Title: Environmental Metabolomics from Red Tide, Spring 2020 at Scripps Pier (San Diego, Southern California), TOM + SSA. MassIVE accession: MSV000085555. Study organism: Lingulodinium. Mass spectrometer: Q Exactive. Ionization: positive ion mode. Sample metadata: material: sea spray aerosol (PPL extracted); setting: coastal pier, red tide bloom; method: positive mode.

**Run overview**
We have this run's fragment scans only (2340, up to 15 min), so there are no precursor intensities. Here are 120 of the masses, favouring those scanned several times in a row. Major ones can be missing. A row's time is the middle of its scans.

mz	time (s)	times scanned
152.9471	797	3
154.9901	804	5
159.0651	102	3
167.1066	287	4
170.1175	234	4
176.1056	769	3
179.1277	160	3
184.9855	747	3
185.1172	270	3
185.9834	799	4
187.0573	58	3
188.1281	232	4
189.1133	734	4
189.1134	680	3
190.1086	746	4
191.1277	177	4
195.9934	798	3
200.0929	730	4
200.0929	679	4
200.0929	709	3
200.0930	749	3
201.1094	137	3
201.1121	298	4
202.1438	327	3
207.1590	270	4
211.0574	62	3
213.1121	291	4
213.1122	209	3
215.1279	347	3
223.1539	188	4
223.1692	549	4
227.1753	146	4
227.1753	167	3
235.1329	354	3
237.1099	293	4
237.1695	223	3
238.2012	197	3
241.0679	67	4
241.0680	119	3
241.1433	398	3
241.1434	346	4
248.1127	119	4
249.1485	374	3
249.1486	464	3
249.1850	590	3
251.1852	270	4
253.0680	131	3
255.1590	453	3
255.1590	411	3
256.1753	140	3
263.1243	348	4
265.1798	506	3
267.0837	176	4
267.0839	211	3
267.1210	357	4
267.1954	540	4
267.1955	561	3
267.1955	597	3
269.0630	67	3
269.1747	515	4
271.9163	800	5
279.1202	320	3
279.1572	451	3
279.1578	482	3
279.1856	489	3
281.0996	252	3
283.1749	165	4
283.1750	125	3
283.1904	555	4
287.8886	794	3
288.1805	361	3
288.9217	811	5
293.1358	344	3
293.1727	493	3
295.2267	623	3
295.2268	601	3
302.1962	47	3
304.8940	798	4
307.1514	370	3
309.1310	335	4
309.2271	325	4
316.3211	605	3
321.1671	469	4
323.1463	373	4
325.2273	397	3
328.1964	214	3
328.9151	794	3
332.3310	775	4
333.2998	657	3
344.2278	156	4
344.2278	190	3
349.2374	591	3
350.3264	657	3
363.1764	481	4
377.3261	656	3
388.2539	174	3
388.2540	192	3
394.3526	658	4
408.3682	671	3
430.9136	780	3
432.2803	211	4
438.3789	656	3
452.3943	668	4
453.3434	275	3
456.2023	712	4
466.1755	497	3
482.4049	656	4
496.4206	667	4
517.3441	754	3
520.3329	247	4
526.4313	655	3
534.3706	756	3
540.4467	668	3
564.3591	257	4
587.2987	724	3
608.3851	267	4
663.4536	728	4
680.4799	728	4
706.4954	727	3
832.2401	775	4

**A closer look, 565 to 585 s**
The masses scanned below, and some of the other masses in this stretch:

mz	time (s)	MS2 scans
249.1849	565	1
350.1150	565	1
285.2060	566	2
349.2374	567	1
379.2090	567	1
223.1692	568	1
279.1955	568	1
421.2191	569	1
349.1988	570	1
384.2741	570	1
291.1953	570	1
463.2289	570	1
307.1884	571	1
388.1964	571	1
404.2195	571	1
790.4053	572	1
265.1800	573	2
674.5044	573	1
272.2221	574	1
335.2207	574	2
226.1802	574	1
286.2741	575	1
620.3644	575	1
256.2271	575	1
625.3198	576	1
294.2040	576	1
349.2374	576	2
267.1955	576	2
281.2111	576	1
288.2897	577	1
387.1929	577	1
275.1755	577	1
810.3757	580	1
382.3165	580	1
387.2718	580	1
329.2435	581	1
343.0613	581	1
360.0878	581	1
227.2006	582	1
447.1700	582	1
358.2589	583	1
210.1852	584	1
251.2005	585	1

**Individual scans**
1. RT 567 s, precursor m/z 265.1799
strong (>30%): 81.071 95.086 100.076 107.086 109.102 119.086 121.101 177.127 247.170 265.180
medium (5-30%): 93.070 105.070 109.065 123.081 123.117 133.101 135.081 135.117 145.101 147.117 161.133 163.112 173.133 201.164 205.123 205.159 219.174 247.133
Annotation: Ion formula C16H25O3+; adduct and structure open. Confidence 1.00.
Annotated peaks: 81.071: C6H9+ | 93.070: C7H9+ | 95.086: C7H11+ | 105.070: C8H9+ | 107.086: C8H11+ | 109.065: C7H9O+ | 109.102: C8H13+ | 119.086: C9H11+ | 123.117: C9H15+ | 135.117: C10H15+ | 145.101: C11H13+ | 147.117: C11H15+ | 161.133: C12H17+ | 163.112: C11H15O+ | 173.133: C13H17+ loss of C3H8O3 | 177.127: C12H17O+ loss of C4H8O2 | 201.164: C15H21+ loss of CH2O2 + H2O | 205.123: C13H17O2+ loss of C3H8O | 205.159: C14H21O+ loss of C2H4O2 | 219.174: C15H23O+ loss of CH2O2 | 247.170: C16H23O2+ loss of H2O | 265.180: precursor

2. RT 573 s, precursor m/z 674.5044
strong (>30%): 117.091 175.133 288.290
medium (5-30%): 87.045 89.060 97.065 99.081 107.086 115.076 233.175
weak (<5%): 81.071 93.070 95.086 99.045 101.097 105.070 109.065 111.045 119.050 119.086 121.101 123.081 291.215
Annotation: Ion formula C33H72NO12+; adduct and structure open. Confidence 0.98. Likely class: Organooxygen compounds.
Annotated peaks: 81.071: C6H9+ | 87.045: C4H7O2+ | 89.060: C4H9O2+ | 97.065: C6H9O+ | 99.081: C6H11O+ | 101.097: C6H13O+ | 107.086: C8H11+ | 115.076: C6H11O2+ | 117.091: C6H13O2+ | 175.133: C9H19O3+ | 233.175: C12H25O4+ | 288.290: C17H38NO2+

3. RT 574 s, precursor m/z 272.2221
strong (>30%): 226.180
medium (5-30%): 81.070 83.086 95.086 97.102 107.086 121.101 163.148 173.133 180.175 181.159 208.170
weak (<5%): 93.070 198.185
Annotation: Ion formula C15H30NO3+; adduct and structure open. Confidence 1.00.
Annotated peaks: 81.070: C6H9+ | 83.086: C6H11+ | 93.070: C7H9+ | 95.086: C7H11+ | 97.102: C7H13+ | 107.086: C8H11+ | 163.148: C12H19+ | 173.133: C13H17+ | 180.175: C12H22N+ loss of C3H8O3 | 181.159: C12H21O+ loss of C3H9NO2 | 198.185: C12H24NO+ loss of C3H6O2 | 208.170: C13H22NO+ | 226.180: C13H24NO2+ loss of C2H6O

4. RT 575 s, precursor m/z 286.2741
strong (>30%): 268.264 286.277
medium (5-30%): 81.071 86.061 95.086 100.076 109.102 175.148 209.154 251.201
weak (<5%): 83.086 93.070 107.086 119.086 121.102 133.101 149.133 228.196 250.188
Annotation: Ion formula C17H36NO2+; adduct and structure open. Confidence 1.00.
Annotated peaks: 81.071: C6H9+ | 86.061: C4H8NO+ | 95.086: C7H11+ | 100.076: C5H10NO+ | 107.086: C8H11+ | 109.102: C8H13+ | 228.196: C13H26NO2+ loss of C4H10 | 268.264: C17H34NO+ loss of H2O | 286.277: precursor

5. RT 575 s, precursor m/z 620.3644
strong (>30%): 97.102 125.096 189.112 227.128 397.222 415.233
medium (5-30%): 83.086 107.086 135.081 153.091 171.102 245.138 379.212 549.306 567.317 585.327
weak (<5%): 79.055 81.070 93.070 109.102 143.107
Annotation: Ion formula probably C30H54NO12+.
Annotated peaks: 79.055: C6H7+ | 81.070: C6H9+ | 83.086: C6H11+ | 97.102: C7H13+ | 107.086: C8H11+ | 125.096: C8H13O+ | 153.091: C9H13O2+ | 171.102: C9H15O3+ | 189.112: C9H17O4+ | 227.128: C12H19O4+ | 245.138: C12H21O5+ | 397.222: C21H33O7+ | 415.233: C21H35O8+ | 549.306: C30H45O9+ | 567.317: C30H47O10+ loss of 2 H2O + NH3 | 585.327: C30H49O11+ loss of H2O + NH3

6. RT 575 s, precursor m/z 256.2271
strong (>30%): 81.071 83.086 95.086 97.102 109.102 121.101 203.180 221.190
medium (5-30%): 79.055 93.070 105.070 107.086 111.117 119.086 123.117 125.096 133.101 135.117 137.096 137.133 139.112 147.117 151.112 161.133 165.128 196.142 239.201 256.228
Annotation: Ion formula C15H30NO2+; adduct and structure open. Confidence 0.99.
Annotated peaks: 79.055: C6H7+ | 81.071: C6H9+ | 83.086: C6H11+ | 93.070: C7H9+ | 95.086: C7H11+ | 97.102: C7H13+ | 105.070: C8H9+ | 107.086: C8H11+ | 109.102: C8H13+ | 111.117: C8H15+ | 119.086: C9H11+ | 123.117: C9H15+ | 125.096: C8H13O+ | 135.117: C10H15+ | 137.133: C10H17+ | 139.112: C9H15O+ | 161.133: C12H17+ | 203.180: C15H23+ loss of 2 H2O + NH3 | 221.190: C15H25O+ loss of H2O + NH3 | 239.201: C15H27O2+ loss of NH3 | 256.228: precursor

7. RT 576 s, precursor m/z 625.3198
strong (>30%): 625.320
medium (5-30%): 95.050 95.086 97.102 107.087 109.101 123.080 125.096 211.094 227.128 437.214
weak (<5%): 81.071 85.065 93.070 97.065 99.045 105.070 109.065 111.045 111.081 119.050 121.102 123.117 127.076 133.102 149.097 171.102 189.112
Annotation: Ion formula probably C30H50NaO12+.
Annotated peaks: 81.071: C6H9+ | 85.065: C5H9O+ | 93.070: C7H9+ | 95.050: C6H7O+ | 95.086: C7H11+ | 97.065: C6H9O+ | 97.102: C7H13+ | 99.045: C5H7O2+ | 105.070: C8H9+ | 107.087: C8H11+ | 109.065: C7H9O+ | 109.101: C8H13+ | 111.045: C6H7O2+ | 111.081: C7H11O+ | 119.050: C8H7O+ | 123.117: C9H15+ | 125.096: C8H13O+ | 127.076: C7H11O2+ | 149.097: C10H13O+ | 171.102: C9H15O3+ | 189.112: C9H17O4+ | 211.094: C9H16NaO4+ | 227.128: C12H19O4+ | 437.214: C21H34NaO8+ | 625.320: precursor

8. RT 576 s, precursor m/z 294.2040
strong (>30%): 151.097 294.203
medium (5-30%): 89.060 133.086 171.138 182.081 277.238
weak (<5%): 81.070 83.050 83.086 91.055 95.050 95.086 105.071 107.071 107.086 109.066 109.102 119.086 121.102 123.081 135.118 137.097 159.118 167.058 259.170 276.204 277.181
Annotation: Small ions: 171.138 C10H19O2+, 151.097 C6H15O4+, 109.102 C8H13+, 95.086 C7H11+, 89.060 C4H9O2+, 81.070 C6H9+.

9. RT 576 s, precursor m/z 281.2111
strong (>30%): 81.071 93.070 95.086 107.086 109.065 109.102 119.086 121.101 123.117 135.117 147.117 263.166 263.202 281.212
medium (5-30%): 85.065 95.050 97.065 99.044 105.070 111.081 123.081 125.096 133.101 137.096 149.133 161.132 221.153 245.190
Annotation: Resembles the [M+H-H2O]+ spectrum of 5-hydroxyculmorin (CC1(C)C(O)CCC2(C)C3C(O)CC2(C)C(O)C31, m/z 237.1849); the precursor differs by +C2H4O. Ion formula C17H29O3+. The scaffold is a hypothesis.
Annotated peaks: 81.071: C6H9+ | 85.065: C5H9O+ | 93.070: C7H9+ | 95.050: C6H7O+ | 95.086: C7H11+ | 97.065: C6H9O+ | 105.070: C8H9+ | 107.086: C8H11+ | 109.065: C7H9O+ | 109.102: C8H13+ | 111.081: C7H11O+ | 119.086: C9H11+ | 123.117: C9H15+ | 125.096: C8H13O+ | 135.117: C10H15+ | 147.117: C11H15+ | 149.133: C11H17+ | 161.132: C12H17+ | 245.190: C17H25O+ loss of 2 H2O | 263.202: C17H27O2+ loss of H2O | 281.212: precursor

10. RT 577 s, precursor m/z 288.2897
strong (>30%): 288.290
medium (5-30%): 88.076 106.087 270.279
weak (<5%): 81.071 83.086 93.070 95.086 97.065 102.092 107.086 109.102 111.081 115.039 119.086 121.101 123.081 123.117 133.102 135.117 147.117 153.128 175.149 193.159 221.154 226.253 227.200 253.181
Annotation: Ion formula C17H38NO2+; adduct and structure open. Confidence 1.00.
Annotated peaks: 81.071: C6H9+ | 83.086: C6H11+ | 93.070: C7H9+ | 95.086: C7H11+ | 97.065: C6H9O+ | 107.086: C8H11+ | 109.102: C8H13+ | 111.081: C7H11O+ | 123.117: C9H15+ | 135.117: C10H15+ | 153.128: C10H17O+ | 226.253: C15H32N+ loss of C2H6O2 | 270.279: C17H36NO+ loss of H2O | 288.290: precursor

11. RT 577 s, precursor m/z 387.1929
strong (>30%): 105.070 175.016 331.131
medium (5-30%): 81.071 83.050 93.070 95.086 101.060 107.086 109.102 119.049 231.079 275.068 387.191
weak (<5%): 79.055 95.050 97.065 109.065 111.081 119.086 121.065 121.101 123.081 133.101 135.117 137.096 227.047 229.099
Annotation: Candidate ion formulas, none certain: C19H32O6P+, score 0.43. Losses from the precursor: C4H8 to 331.131. Small ions: 109.102 C8H13+, 107.086 C8H11+, 105.070 C8H9+, 101.060 C5H9O2+, 95.086 C7H11+, 93.070 C7H9+, 83.050 C5H7O+, 81.071 C6H9+.

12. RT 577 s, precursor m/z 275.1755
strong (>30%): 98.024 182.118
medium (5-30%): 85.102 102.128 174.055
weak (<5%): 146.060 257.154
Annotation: Ion C16H23N2O2+, likely [M+H]+ of C16H22N2O2; structure open. Confidence 0.96.
Annotated peaks: 85.102: C6H13+ | 98.024: C4H4NO2+ | 102.128: C6H16N+ | 174.055: C10H8NO2+ | 182.118: C10H16NO2+ loss of C6H7N

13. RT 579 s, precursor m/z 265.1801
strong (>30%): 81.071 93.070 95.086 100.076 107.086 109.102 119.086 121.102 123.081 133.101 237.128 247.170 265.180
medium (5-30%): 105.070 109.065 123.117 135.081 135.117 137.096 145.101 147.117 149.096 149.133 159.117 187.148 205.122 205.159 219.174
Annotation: Ion formula C16H25O3+; adduct and structure open. Confidence 0.99.
Annotated peaks: 81.071: C6H9+ | 93.070: C7H9+ | 95.086: C7H11+ | 105.070: C8H9+ | 107.086: C8H11+ | 109.065: C7H9O+ | 109.102: C8H13+ | 119.086: C9H11+ | 123.117: C9H15+ | 135.117: C10H15+ | 145.101: C11H13+ | 147.117: C11H15+ | 149.096: C10H13O+ | 149.133: C11H17+ | 159.117: C12H15+ | 187.148: C14H19+ loss of C2H6O3 | 205.122: C13H17O2+ loss of C3H8O | 205.159: C14H21O+ loss of C2H4O2 | 247.170: C16H23O2+ loss of H2O | 265.180: precursor

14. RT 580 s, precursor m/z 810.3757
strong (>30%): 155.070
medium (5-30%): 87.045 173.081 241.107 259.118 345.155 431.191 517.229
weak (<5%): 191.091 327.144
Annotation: Likely CC(O)CC(=O)OC(C)CC(=O)OC(C)CC(=O)OC(C)CC(=O)OC(C)CC(=O)OC(C)CC(=O)OC(C)CC(=O)OC(C)CC(=O)OC(C)CC(=O)O (C36H56O19, [M+NH4]+). Confidence 0.75. Likely class: Carboxylic acids and derivatives.
Annotated peaks: 87.045: C4H7O2+ | 155.070: C8H11O3+ | 173.081: C8H13O4+ | 191.091: C8H15O5+ | 241.107: C12H17O5+ | 259.118: C12H19O6+ | 345.155: C16H25O8+ | 431.191: C20H31O10+ | 517.229: C24H37O12+
Structure candidates for C36H56O19 [M+NH4]+, most likely first: CC(O)CC(=O)OC(C)CC(=O)OC(C)CC(=O)OC(C)CC(=O)OC(C)CC(=O)OC(C)CC(=O)OC(C)CC(=O)OC(C)CC(=O)OC(C)CC(=O)O (0.75) | not listed (0.25)

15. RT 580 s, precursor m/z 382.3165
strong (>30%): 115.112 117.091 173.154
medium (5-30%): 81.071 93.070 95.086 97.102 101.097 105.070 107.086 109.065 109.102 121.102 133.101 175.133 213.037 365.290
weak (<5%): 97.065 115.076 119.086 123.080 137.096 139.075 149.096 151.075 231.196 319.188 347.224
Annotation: Ion C19H44NO6+, likely [M+NH4]+ of C19H40O6; structure open. Confidence 0.98.
Annotated peaks: 81.071: C6H9+ | 93.070: C7H9+ | 95.086: C7H11+ | 97.065: C6H9O+ | 97.102: C7H13+ | 101.097: C6H13O+ | 105.070: C8H9+ | 107.086: C8H11+ | 109.065: C7H9O+ | 109.102: C8H13+ | 115.076: C6H11O2+ | 115.112: C7H15O+ | 117.091: C6H13O2+ | 119.086: C9H11+ | 149.096: C10H13O+ | 151.075: C9H11O2+ | 173.154: C10H21O2+ | 175.133: C9H19O3+ | 365.290: C19H41O6+ loss of NH3
Structure candidates for C19H40O6 [M+NH4]+, most likely first: 5,8,11,14-tetramethyl-4,7,10,13,16-pentaoxaicosan-2-ol, CCCCOCC(C)OCC(C)OCC(C)OCC(C)OCC(C)O (0.07) | CCCCOC(C)COC(C)COC(C)COC(C)COC(C)CO (0.04) | not listed (0.89)

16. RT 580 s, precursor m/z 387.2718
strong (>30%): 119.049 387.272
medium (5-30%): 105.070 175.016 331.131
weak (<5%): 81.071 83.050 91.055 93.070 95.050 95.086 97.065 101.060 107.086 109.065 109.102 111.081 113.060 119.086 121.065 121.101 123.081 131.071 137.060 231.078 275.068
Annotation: Elutes with scan 15, and the two masses fit one molecule, C19H40O6, as [M+NH4]+ there and [M+Na]+ here. The ion is then C19H40NaO6+.
Annotated peaks: 81.071: C6H9+ | 83.050: C5H7O+ | 91.055: C7H7+ | 93.070: C7H9+ | 95.050: C6H7O+ | 95.086: C7H11+ | 97.065: C6H9O+ | 105.070: C8H9+ | 107.086: C8H11+ | 109.065: C7H9O+ | 109.102: C8H13+ | 113.060: C6H9O2+ | 119.049: C8H7O+ | 387.272: precursor

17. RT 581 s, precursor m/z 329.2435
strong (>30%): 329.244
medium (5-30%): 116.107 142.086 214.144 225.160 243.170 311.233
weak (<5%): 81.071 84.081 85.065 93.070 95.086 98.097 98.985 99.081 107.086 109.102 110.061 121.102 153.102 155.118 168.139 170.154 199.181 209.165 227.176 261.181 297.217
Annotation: Ion C17H33N2O4+, likely [M+H]+ of C17H32N2O4; structure open. Confidence 0.76.
Annotated peaks: 81.071: C6H9+ | 84.081: C5H10N+ | 85.065: C5H9O+ | 93.070: C7H9+ | 95.086: C7H11+ | 98.097: C6H12N+ | 99.081: C6H11O+ | 107.086: C8H11+ | 109.102: C8H13+ | 110.061: C6H8NO+ | 116.107: C6H14NO+ | 142.086: C7H12NO2+ | 153.102: C8H13N2O+ | 155.118: C8H15N2O+ | 168.139: C10H18NO+ | 170.154: C10H20NO+ | 199.181: C11H23N2O+ | 209.165: C12H21N2O+ | 214.144: C11H20NO3+ | 225.160: C12H21N2O2+ | 227.176: C12H23N2O2+ | 243.170: C12H23N2O3+ loss of C5H10O | 297.217: C16H29N2O3+ loss of CH4O | 311.233: C17H31N2O3+ loss of H2O | 329.244: precursor

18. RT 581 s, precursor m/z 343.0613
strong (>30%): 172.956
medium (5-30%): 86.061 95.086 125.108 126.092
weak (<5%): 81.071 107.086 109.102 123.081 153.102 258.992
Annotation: Small ions: 126.092 C7H12NO+, 125.108 C7H13N2+, 95.086 C7H11+, 86.061 C4H8NO+.

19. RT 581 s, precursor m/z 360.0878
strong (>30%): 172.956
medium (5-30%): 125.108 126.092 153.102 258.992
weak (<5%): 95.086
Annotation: Small ions: 153.102 C8H13N2O+, 126.092 C7H12NO+, 125.108 C7H13N2+.

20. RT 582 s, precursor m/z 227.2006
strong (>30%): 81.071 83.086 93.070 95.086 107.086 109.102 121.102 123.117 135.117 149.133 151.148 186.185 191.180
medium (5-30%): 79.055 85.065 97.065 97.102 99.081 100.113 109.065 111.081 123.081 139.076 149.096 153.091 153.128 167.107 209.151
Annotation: Ion C14H27O2+, likely [M+H]+ of C14H26O2; structure open. Confidence 0.95.
Annotated peaks: 79.055: C6H7+ | 81.071: C6H9+ | 83.086: C6H11+ | 85.065: C5H9O+ | 93.070: C7H9+ | 95.086: C7H11+ | 97.065: C6H9O+ | 97.102: C7H13+ | 99.081: C6H11O+ | 107.086: C8H11+ | 109.065: C7H9O+ | 109.102: C8H13+ | 111.081: C7H11O+ | 123.117: C9H15+ | 149.133: C11H17+ | 151.148: C11H19+ loss of C3H8O2 | 153.128: C10H17O+ loss of C4H10O | 191.180: C14H23+ loss of 2 H2O

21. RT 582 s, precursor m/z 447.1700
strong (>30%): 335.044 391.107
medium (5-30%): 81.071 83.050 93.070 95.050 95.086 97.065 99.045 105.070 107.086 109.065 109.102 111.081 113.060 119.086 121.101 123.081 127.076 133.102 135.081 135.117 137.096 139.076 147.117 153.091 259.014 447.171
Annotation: Candidate ion formulas, none certain: C21H27N4O5S+, score 0.26. Small ions: 147.117 C11H15+, 135.117 C10H15+, 127.076 C7H11O2+, 119.086 C9H11+, 113.060 C6H9O2+, 111.081 C7H11O+, 109.102 C8H13+, 109.065 C7H9O+, 107.086 C8H11+, 105.070 C8H9+, 99.045 C5H7O2+, 97.065 C6H9O+, 95.086 C7H11+, 95.050 C6H7O+, 93.070 C7H9+, 83.050 C5H7O+, 81.071 C6H9+.

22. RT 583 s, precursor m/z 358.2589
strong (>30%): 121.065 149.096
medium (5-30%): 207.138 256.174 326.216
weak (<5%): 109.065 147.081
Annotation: Ion formula C19H36NO5+; adduct and structure open. Another ion of the same compound would help confirm this. Confidence 0.92.
Annotated peaks: 121.065: C8H9O+ | 149.096: C10H13O+

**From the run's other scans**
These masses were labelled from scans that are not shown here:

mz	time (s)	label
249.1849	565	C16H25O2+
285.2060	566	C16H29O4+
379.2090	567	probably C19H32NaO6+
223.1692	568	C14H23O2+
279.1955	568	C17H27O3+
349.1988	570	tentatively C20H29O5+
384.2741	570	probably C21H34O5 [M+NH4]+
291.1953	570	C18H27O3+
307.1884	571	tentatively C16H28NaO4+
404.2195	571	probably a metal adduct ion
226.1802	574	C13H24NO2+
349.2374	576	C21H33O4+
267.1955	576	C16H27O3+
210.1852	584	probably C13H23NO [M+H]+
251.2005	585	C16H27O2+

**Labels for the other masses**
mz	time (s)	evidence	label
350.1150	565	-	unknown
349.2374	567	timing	probably [M+H-H2O]+ of the molecule that gives 384.2741 (C21H34O5)
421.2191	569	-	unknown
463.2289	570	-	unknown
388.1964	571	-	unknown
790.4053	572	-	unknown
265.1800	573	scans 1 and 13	C16H25O3+
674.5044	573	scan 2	C33H72NO12+
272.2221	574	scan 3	C15H30NO3+
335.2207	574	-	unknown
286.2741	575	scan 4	C17H36NO2+
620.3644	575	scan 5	tentatively C30H54NO12+
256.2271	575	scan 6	C15H30NO2+
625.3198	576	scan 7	tentatively C30H50NaO12+
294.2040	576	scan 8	unknown
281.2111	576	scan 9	C17H29O3+
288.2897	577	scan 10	C17H38NO2+
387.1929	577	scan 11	unknown
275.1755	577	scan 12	probably C16H22N2O2 [M+H]+
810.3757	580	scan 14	likely CC(O)CC(=O)OC(C)CC(=O)OC(C)CC(=O)OC(C)CC(=O)OC(C)CC(=O)OC(C)CC(=O)OC(C)CC(=O)OC(C)CC(=O)OC(C)CC(=O)O, C36H56O19 [M+NH4]+, usually a lab contaminant
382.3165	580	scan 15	probably C19H40O6 [M+NH4]+
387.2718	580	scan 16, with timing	probably [M+Na]+ of the molecule that gives 382.3165 (C19H40O6)
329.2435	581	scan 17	probably C17H32N2O4 [M+H]+
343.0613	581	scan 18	unknown
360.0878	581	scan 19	unknown
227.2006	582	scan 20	probably C14H26O2 [M+H]+
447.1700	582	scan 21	unknown
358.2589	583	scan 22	probably C19H36NO5+

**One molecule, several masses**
- At 570 s, 2 masses probably come from one molecule, C21H34O5: 384.2741 [M+NH4]+ and 349.2374 [M+H-H2O]+.
- At 580 s, 2 masses probably come from one molecule, C19H40O6: 382.3165 [M+NH4]+ and 387.2718 [M+Na]+.